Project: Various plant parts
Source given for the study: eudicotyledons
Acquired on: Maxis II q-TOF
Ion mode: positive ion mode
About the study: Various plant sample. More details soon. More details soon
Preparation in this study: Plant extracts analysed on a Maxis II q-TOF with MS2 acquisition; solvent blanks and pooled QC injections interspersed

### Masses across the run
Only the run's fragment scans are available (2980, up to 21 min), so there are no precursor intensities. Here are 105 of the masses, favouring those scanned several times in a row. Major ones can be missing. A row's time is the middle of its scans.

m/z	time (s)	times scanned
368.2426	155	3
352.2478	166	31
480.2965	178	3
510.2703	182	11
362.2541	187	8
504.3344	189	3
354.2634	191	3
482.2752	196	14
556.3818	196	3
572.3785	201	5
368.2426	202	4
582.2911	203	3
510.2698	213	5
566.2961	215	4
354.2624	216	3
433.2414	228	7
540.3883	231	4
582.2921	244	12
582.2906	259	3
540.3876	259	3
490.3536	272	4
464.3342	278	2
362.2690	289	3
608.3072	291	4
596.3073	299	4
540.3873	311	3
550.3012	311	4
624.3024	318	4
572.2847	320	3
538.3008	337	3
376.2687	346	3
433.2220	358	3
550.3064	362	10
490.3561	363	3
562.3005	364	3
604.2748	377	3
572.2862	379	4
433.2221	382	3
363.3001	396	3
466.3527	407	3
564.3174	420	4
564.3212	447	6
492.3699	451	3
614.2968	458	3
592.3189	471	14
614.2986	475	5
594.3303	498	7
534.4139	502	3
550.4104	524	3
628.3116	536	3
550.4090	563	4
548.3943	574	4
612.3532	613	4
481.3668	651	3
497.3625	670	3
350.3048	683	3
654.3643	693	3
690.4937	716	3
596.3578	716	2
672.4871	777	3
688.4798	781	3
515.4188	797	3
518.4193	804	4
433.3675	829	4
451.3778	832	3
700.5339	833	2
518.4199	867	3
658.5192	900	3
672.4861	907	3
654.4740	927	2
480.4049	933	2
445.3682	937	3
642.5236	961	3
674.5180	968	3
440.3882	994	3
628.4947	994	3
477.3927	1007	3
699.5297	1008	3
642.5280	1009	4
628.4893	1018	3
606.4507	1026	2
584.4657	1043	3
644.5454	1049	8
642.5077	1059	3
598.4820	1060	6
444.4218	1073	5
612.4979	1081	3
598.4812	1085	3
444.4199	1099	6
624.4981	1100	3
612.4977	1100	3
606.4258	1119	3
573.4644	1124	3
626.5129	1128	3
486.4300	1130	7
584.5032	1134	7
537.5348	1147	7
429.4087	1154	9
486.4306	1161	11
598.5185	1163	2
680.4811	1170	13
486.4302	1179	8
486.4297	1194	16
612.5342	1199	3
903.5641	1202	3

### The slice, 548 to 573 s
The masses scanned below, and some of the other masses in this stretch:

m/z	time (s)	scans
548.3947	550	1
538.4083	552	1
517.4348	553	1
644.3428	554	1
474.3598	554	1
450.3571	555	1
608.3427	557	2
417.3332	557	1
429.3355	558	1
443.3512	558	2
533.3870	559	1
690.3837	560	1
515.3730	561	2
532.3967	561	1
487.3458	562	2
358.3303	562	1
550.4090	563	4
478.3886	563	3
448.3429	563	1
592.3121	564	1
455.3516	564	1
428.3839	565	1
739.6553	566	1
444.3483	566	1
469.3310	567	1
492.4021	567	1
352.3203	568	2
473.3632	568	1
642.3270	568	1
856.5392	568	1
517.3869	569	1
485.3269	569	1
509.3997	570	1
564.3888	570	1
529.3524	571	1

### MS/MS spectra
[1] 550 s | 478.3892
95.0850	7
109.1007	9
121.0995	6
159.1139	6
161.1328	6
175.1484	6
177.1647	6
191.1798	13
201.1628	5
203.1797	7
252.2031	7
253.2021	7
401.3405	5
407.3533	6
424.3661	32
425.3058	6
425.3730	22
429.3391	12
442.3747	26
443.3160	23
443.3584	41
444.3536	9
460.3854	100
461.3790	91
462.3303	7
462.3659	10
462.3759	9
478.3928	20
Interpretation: Tentative composition C29H52NO4+. This scan alone may not settle the call.

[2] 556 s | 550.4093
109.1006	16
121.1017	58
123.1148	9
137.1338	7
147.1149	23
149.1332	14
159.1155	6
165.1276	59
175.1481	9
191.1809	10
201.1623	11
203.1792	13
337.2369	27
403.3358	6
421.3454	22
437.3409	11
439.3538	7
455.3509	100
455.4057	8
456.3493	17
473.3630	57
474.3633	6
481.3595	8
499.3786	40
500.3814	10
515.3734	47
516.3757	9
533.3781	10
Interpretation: Likely formula C32H52O6 ([M+NH4]+, ion C32H56NO6+). Confidence 0.89.
Assigned peaks:
- 109.1006 C8H13+
- 137.1338 C10H17+
- 147.1149 C11H15+
- 159.1155 C12H15+
- 165.1276 C11H17O+
- 175.1481 C13H19+
- 201.1623 C15H21+
- 337.2369 C20H33O4+
- 403.3358 C30H43+
- 421.3454 C30H45O+
- 437.3409 C30H45O2+
- 439.3538 C30H47O2+
- 455.3509 C30H47O3+
- 456.3493 C29H46NO3+
- 473.3630 C30H49O4+
- 515.3734 C32H51O5+
- 533.3781 C32H53O6+

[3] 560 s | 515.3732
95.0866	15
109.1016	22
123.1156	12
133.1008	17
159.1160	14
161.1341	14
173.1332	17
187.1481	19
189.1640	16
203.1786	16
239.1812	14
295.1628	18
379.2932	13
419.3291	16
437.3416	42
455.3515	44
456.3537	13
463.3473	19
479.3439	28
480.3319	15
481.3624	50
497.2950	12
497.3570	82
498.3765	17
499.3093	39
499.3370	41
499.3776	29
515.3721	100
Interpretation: Tentative composition C32H51O5+. Confidence 0.61.
Assigned peaks:
- 95.0866 C7H11+
- 109.1016 C8H13+
- 133.1008 C10H13+
- 159.1160 C12H15+
- 173.1332 C13H17+
- 187.1481 C14H19+
- 239.1812 C18H23+
- 419.3291 C30H43O+
- 437.3416 C30H45O2+
- 455.3515 C30H47O3+
- 497.3570 C32H49O4+
- 499.3370 C31H47O5+
- 515.3721 C32H51O5+ (precursor)

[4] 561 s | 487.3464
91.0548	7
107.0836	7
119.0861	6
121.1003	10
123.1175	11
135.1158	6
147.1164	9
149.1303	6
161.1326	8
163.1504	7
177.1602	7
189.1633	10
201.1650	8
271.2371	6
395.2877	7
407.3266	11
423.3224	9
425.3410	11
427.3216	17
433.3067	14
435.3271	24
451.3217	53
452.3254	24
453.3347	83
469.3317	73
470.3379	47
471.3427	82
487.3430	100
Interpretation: Composition C30H47O5+; not identified further. Confidence 0.97.
Assigned peaks:
- 91.0548 C7H7+
- 107.0836 C8H11+
- 119.0861 C9H11+
- 147.1164 C11H15+
- 201.1650 C15H21+
- 407.3266 C29H43O+
- 423.3224 C29H43O2+
- 425.3410 C29H45O2+
- 427.3216 C28H43O3+
- 433.3067 C30H41O2+
- 451.3217 C30H43O3+
- 469.3317 C30H45O4+
- 487.3430 C30H47O5+ (precursor)

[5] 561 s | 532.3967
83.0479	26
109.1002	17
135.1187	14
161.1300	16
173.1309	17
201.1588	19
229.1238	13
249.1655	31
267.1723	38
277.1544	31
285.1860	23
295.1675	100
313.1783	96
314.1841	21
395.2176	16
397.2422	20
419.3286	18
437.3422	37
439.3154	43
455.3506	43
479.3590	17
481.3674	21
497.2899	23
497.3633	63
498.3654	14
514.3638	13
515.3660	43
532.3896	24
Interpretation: Tentative composition C32H54NO5+. Another ion of the same compound would help confirm this. Confidence 0.73.
Assigned peaks:
- 83.0479 C5H7O+
- 109.1002 C8H13+
- 173.1309 C13H17+
- 229.1238 C15H17O2+
- 249.1655 C19H21+
- 267.1723 C19H23O+
- 285.1860 C19H25O2+
- 419.3286 C30H43O+
- 437.3422 C30H45O2+
- 439.3154 C29H43O3+
- 455.3506 C30H47O3+
- 497.3633 C32H49O4+
- 515.3660 C32H51O5+

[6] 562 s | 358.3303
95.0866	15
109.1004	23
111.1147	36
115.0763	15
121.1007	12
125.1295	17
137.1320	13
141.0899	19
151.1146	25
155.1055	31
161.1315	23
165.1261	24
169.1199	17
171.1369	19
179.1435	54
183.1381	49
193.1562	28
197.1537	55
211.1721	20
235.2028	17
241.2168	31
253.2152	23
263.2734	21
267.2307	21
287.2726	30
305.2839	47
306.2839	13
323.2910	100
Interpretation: Tentative composition C21H44NO3+. Confidence 0.54.
Assigned peaks:
- 95.0866 C7H11+
- 109.1004 C8H13+
- 111.1147 C8H15+
- 115.0763 C6H11O2+
- 137.1320 C10H17+
- 141.0899 C8H13O2+
- 155.1055 C9H15O2+
- 165.1261 C11H17O+
- 171.1369 C10H19O2+
- 179.1435 C12H19O+
- 183.1381 C11H19O2+
- 193.1562 C13H21O+
- 241.2168 C15H29O2+
- 263.2734 C19H35+
- 287.2726 C21H35+
- 305.2839 C21H37O+
- 323.2910 C21H39O2+

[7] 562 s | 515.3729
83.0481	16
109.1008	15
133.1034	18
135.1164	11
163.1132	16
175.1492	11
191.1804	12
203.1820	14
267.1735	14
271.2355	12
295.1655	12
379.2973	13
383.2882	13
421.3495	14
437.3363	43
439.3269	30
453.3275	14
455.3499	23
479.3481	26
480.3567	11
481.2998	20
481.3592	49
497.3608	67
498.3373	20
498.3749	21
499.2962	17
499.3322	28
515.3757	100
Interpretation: Tentative composition C32H51O5+. Confidence 0.81.
Assigned peaks:
- 83.0481 C5H7O+
- 109.1008 C8H13+
- 163.1132 C11H15O+
- 175.1492 C13H19+
- 267.1735 C19H23O+
- 379.2973 C27H39O+
- 421.3495 C30H45O+
- 437.3363 C30H45O2+
- 455.3499 C30H47O3+
- 479.3481 C32H47O3+
- 497.3608 C32H49O4+
- 515.3757 C32H51O5+ (precursor)

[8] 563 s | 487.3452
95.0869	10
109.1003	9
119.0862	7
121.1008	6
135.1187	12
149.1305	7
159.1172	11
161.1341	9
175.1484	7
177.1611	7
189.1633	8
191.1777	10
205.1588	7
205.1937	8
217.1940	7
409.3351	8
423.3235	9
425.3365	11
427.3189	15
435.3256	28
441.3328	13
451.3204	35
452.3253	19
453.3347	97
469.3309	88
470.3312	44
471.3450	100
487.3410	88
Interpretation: Composition C30H47O5+; not identified further. This scan alone may not settle the call.

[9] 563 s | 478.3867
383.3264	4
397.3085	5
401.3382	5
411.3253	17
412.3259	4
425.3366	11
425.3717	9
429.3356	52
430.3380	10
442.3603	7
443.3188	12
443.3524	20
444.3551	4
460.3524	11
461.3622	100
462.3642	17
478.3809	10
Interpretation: Tentative composition C29H52NO4+. Confidence 0.57.
Assigned peaks:
- 383.3264 C27H43O+
- 397.3085 C27H41O2+
- 401.3382 C27H45O2+
- 411.3253 C28H43O2+
- 425.3366 C29H45O2+
- 429.3356 C28H45O3+
- 443.3524 C29H47O3+
- 461.3622 C29H49O4+

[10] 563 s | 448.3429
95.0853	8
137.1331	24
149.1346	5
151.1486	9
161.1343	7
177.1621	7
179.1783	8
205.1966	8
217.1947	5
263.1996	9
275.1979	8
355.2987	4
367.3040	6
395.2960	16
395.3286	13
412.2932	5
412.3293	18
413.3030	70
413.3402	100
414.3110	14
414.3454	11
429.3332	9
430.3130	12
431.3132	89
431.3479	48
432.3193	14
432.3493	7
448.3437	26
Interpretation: Tentative composition C27H46NO4+.

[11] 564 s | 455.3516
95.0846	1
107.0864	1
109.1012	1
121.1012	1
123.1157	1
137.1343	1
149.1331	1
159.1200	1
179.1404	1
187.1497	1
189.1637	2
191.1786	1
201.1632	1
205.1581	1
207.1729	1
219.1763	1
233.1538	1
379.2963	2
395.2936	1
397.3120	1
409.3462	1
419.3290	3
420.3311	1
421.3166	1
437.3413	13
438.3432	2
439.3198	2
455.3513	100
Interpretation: Likely formula C30H46O3 ([M+H]+, ion C30H47O3+). Confidence 0.78.
Assigned peaks:
- 95.0846 C7H11+
- 107.0864 C8H11+
- 109.1012 C8H13+
- 187.1497 C14H19+
- 201.1632 C15H21+
- 205.1581 C14H21O+
- 207.1729 C14H23O+
- 219.1763 C15H23O+
- 233.1538 C15H21O2+
- 379.2963 C27H39O+
- 395.2936 C27H39O2+
- 397.3120 C27H41O2+
- 409.3462 C29H45O+
- 419.3290 C30H43O+
- 437.3413 C30H45O2+
- 439.3198 C29H43O3+
- 455.3513 C30H47O3+ (precursor)

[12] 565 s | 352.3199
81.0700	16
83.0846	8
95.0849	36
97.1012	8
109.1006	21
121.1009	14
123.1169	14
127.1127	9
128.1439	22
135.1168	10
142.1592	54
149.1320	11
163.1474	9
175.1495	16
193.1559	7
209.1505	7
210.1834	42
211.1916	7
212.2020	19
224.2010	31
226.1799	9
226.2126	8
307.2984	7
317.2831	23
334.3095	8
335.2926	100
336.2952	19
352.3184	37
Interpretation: Composition C22H42NO2+; not identified further. Confidence 0.95.
Assigned peaks:
- 81.0700 C6H9+
- 83.0846 C6H11+
- 95.0849 C7H11+
- 97.1012 C7H13+
- 109.1006 C8H13+
- 127.1127 C8H15O+
- 128.1439 C8H18N+
- 142.1592 C9H20N+
- 175.1495 C13H19+
- 210.1834 C13H24NO+
- 212.2020 C13H26NO+
- 224.2010 C14H26NO+
- 226.1799 C13H24NO2+
- 307.2984 C21H39O+
- 317.2831 C22H37O+
- 334.3095 C22H40NO+
- 335.2926 C22H39O2+
- 352.3184 C22H42NO2+ (precursor)

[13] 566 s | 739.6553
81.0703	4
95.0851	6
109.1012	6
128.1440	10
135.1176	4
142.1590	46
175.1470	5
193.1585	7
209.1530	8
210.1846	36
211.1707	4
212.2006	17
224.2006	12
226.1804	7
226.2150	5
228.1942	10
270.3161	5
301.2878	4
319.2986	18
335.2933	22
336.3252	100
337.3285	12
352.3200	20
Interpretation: Fragments with one fitting formula: 142.1590 C9H20N+, 128.1440 C8H18N+. Ranked ion formulas (unconfirmed): C44H87N2O6+ 0.12. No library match.

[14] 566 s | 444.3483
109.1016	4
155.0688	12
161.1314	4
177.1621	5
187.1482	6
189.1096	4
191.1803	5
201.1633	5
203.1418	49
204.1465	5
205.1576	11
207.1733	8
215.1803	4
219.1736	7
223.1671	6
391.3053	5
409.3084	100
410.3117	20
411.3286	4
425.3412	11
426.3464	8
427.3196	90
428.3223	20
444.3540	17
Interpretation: Tentative composition C28H46NO3+. Confidence 0.81.
Assigned peaks:
- 109.1016 C8H13+
- 155.0688 C8H11O3+
- 177.1621 C13H21+
- 187.1482 C14H19+
- 201.1633 C15H21+
- 203.1418 C14H19O+
- 205.1576 C14H21O+
- 207.1733 C14H23O+
- 215.1803 C16H23+
- 219.1736 C15H23O+
- 223.1671 C14H23O2+
- 409.3084 C28H41O2+
- 427.3196 C28H43O3+

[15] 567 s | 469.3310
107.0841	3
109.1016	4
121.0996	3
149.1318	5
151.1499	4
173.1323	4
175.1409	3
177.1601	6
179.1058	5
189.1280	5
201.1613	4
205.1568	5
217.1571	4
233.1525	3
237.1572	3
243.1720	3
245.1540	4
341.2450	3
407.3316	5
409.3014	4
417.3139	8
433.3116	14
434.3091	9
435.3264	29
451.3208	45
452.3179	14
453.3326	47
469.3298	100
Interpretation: Composition C30H45O4+; not identified further.

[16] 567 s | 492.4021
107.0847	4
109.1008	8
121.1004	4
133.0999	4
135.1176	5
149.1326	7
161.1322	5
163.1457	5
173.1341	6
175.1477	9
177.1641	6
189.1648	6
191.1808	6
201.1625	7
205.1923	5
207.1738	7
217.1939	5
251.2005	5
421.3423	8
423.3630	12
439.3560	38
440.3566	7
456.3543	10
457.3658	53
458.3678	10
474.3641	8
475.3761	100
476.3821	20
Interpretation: Likely formula C30H50O4 ([M+NH4]+, ion C30H54NO4+). Confidence 0.96.
Assigned peaks:
- 107.0847 C8H11+
- 109.1008 C8H13+
- 133.0999 C10H13+
- 173.1341 C13H17+
- 175.1477 C13H19+
- 177.1641 C13H21+
- 201.1625 C15H21+
- 205.1923 C15H25+
- 207.1738 C14H23O+
- 217.1939 C16H25+
- 251.2005 C16H27O2+
- 421.3423 C30H45O+
- 439.3560 C30H47O2+
- 457.3658 C30H49O3+
- 475.3761 C30H51O4+

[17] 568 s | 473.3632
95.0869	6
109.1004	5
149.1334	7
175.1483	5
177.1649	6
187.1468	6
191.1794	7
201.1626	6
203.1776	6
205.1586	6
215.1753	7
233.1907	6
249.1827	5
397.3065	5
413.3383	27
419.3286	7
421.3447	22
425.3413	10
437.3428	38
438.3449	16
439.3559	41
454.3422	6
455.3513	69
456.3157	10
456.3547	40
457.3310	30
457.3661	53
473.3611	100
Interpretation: Tentative composition C30H49O4+. This scan alone may not settle the call. Confidence 0.79.
Assigned peaks:
- 95.0869 C7H11+
- 109.1004 C8H13+
- 175.1483 C13H19+
- 177.1649 C13H21+
- 187.1468 C14H19+
- 201.1626 C15H21+
- 205.1586 C14H21O+
- 233.1907 C16H25O+
- 249.1827 C16H25O2+
- 397.3065 C27H41O2+
- 413.3383 C28H45O2+
- 419.3286 C30H43O+
- 425.3413 C29H45O2+
- 437.3428 C30H45O2+
- 455.3513 C30H47O3+
- 457.3310 C29H45O4+
- 473.3611 C30H49O4+ (precursor)

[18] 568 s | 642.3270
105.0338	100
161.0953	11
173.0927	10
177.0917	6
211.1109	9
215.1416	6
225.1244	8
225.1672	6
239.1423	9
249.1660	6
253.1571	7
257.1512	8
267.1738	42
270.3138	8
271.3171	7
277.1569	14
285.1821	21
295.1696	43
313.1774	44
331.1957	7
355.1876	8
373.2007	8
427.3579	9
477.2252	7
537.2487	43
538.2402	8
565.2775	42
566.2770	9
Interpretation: Likely formula C35H44O10 ([M+NH4]+, ion C35H48NO10+). Confidence 0.96.
Assigned peaks:
- 105.0338 C7H5O+
- 161.0953 C11H13O+
- 177.0917 C11H13O2+
- 211.1109 C15H15O+
- 215.1416 C15H19O+
- 225.1244 C16H17O+
- 239.1423 C17H19O+
- 249.1660 C19H21+
- 253.1571 C18H21O+
- 257.1512 C17H21O2+
- 267.1738 C19H23O+
- 277.1569 C20H21O+
- 285.1821 C19H25O2+
- 295.1696 C20H23O2+
- 313.1774 C20H25O3+
- 355.1876 C22H27O4+
- 373.2007 C22H29O5+
- 477.2252 C29H33O6+
- 537.2487 C31H37O8+
- 538.2402 C30H36NO8+
- 565.2775 C33H41O8+
- 566.2770 C32H40NO8+

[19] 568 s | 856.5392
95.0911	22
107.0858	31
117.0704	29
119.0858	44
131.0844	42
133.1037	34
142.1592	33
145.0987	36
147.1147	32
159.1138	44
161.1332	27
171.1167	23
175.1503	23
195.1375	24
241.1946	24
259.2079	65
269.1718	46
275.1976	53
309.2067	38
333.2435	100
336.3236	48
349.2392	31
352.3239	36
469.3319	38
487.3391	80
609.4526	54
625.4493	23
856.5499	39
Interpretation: Fragments with one fitting formula: 142.1592 C9H20N+, 107.0858 C8H11+. No confident formula. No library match.

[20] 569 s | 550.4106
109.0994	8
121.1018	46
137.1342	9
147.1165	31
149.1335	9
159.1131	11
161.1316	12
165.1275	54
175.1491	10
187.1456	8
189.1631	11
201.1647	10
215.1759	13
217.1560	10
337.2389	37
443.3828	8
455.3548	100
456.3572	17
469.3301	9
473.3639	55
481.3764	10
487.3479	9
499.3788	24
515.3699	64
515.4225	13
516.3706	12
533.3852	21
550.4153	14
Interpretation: Likely formula C32H52O6 ([M+NH4]+, ion C32H56NO6+). Confidence 0.89.
Assigned peaks:
- 109.0994 C8H13+
- 147.1165 C11H15+
- 165.1275 C11H17O+
- 175.1491 C13H19+
- 187.1456 C14H19+
- 201.1647 C15H21+
- 217.1560 C15H21O+
- 337.2389 C20H33O4+
- 443.3828 C30H51O2+
- 455.3548 C30H47O3+
- 469.3301 C30H45O4+
- 473.3639 C30H49O4+
- 515.3699 C32H51O5+
- 533.3852 C32H53O6+
- 550.4153 C32H56NO6+ (precursor)

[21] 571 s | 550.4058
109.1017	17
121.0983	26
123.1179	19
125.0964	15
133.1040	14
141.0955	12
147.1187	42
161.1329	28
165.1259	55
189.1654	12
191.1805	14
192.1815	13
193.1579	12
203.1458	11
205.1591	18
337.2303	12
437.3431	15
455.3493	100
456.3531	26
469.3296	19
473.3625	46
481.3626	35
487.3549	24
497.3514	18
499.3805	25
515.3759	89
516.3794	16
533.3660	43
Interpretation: Likely formula C32H52O6 ([M+NH4]+, ion C32H56NO6+). This scan alone may not settle the call. Confidence 0.82.
Assigned peaks:
- 109.1017 C8H13+
- 125.0964 C8H13O+
- 165.1259 C11H17O+
- 193.1579 C13H21O+
- 205.1591 C14H21O+
- 437.3431 C30H45O2+
- 455.3493 C30H47O3+
- 469.3296 C30H45O4+
- 473.3625 C30H49O4+
- 515.3759 C32H51O5+

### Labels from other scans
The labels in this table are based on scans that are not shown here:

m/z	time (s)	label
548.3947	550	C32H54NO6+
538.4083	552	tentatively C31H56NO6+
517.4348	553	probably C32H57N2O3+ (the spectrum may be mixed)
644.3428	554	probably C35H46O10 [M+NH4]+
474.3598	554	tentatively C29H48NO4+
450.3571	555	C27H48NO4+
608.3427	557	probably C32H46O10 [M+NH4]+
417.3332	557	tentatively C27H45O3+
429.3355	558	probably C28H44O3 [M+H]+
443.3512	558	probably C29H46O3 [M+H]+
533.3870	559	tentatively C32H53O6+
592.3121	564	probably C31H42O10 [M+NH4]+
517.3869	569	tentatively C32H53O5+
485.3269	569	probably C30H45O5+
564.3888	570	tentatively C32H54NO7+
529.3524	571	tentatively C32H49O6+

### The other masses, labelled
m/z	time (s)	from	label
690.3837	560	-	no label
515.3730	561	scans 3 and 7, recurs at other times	tentatively C32H51O5+ (perhaps background, or a peak's tail)
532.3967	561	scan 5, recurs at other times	tentatively C32H54NO5+ (perhaps background, or a peak's tail)
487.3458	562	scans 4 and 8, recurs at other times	C30H47O5+ (perhaps background, or a peak's tail)
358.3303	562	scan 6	tentatively C21H44NO3+
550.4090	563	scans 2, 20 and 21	probably C32H52O6 [M+NH4]+
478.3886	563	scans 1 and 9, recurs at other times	tentatively C29H52NO4+ (perhaps background, or a peak's tail)
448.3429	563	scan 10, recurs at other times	tentatively C27H46NO4+ (perhaps background, or a peak's tail)
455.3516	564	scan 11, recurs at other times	probably C30H46O3 [M+H]+ (perhaps background, or a peak's tail)
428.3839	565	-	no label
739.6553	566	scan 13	no label
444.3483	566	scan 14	tentatively C28H46NO3+
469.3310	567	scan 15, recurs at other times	probably C30H45O4+ (perhaps background, or a peak's tail)
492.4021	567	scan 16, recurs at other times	probably C30H50O4 [M+NH4]+ (perhaps background, or a peak's tail)
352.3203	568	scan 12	C22H42NO2+
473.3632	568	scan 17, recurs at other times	tentatively C30H49O4+ (perhaps background, or a peak's tail)
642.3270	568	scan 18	probably C35H44O10 [M+NH4]+
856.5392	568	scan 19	no label
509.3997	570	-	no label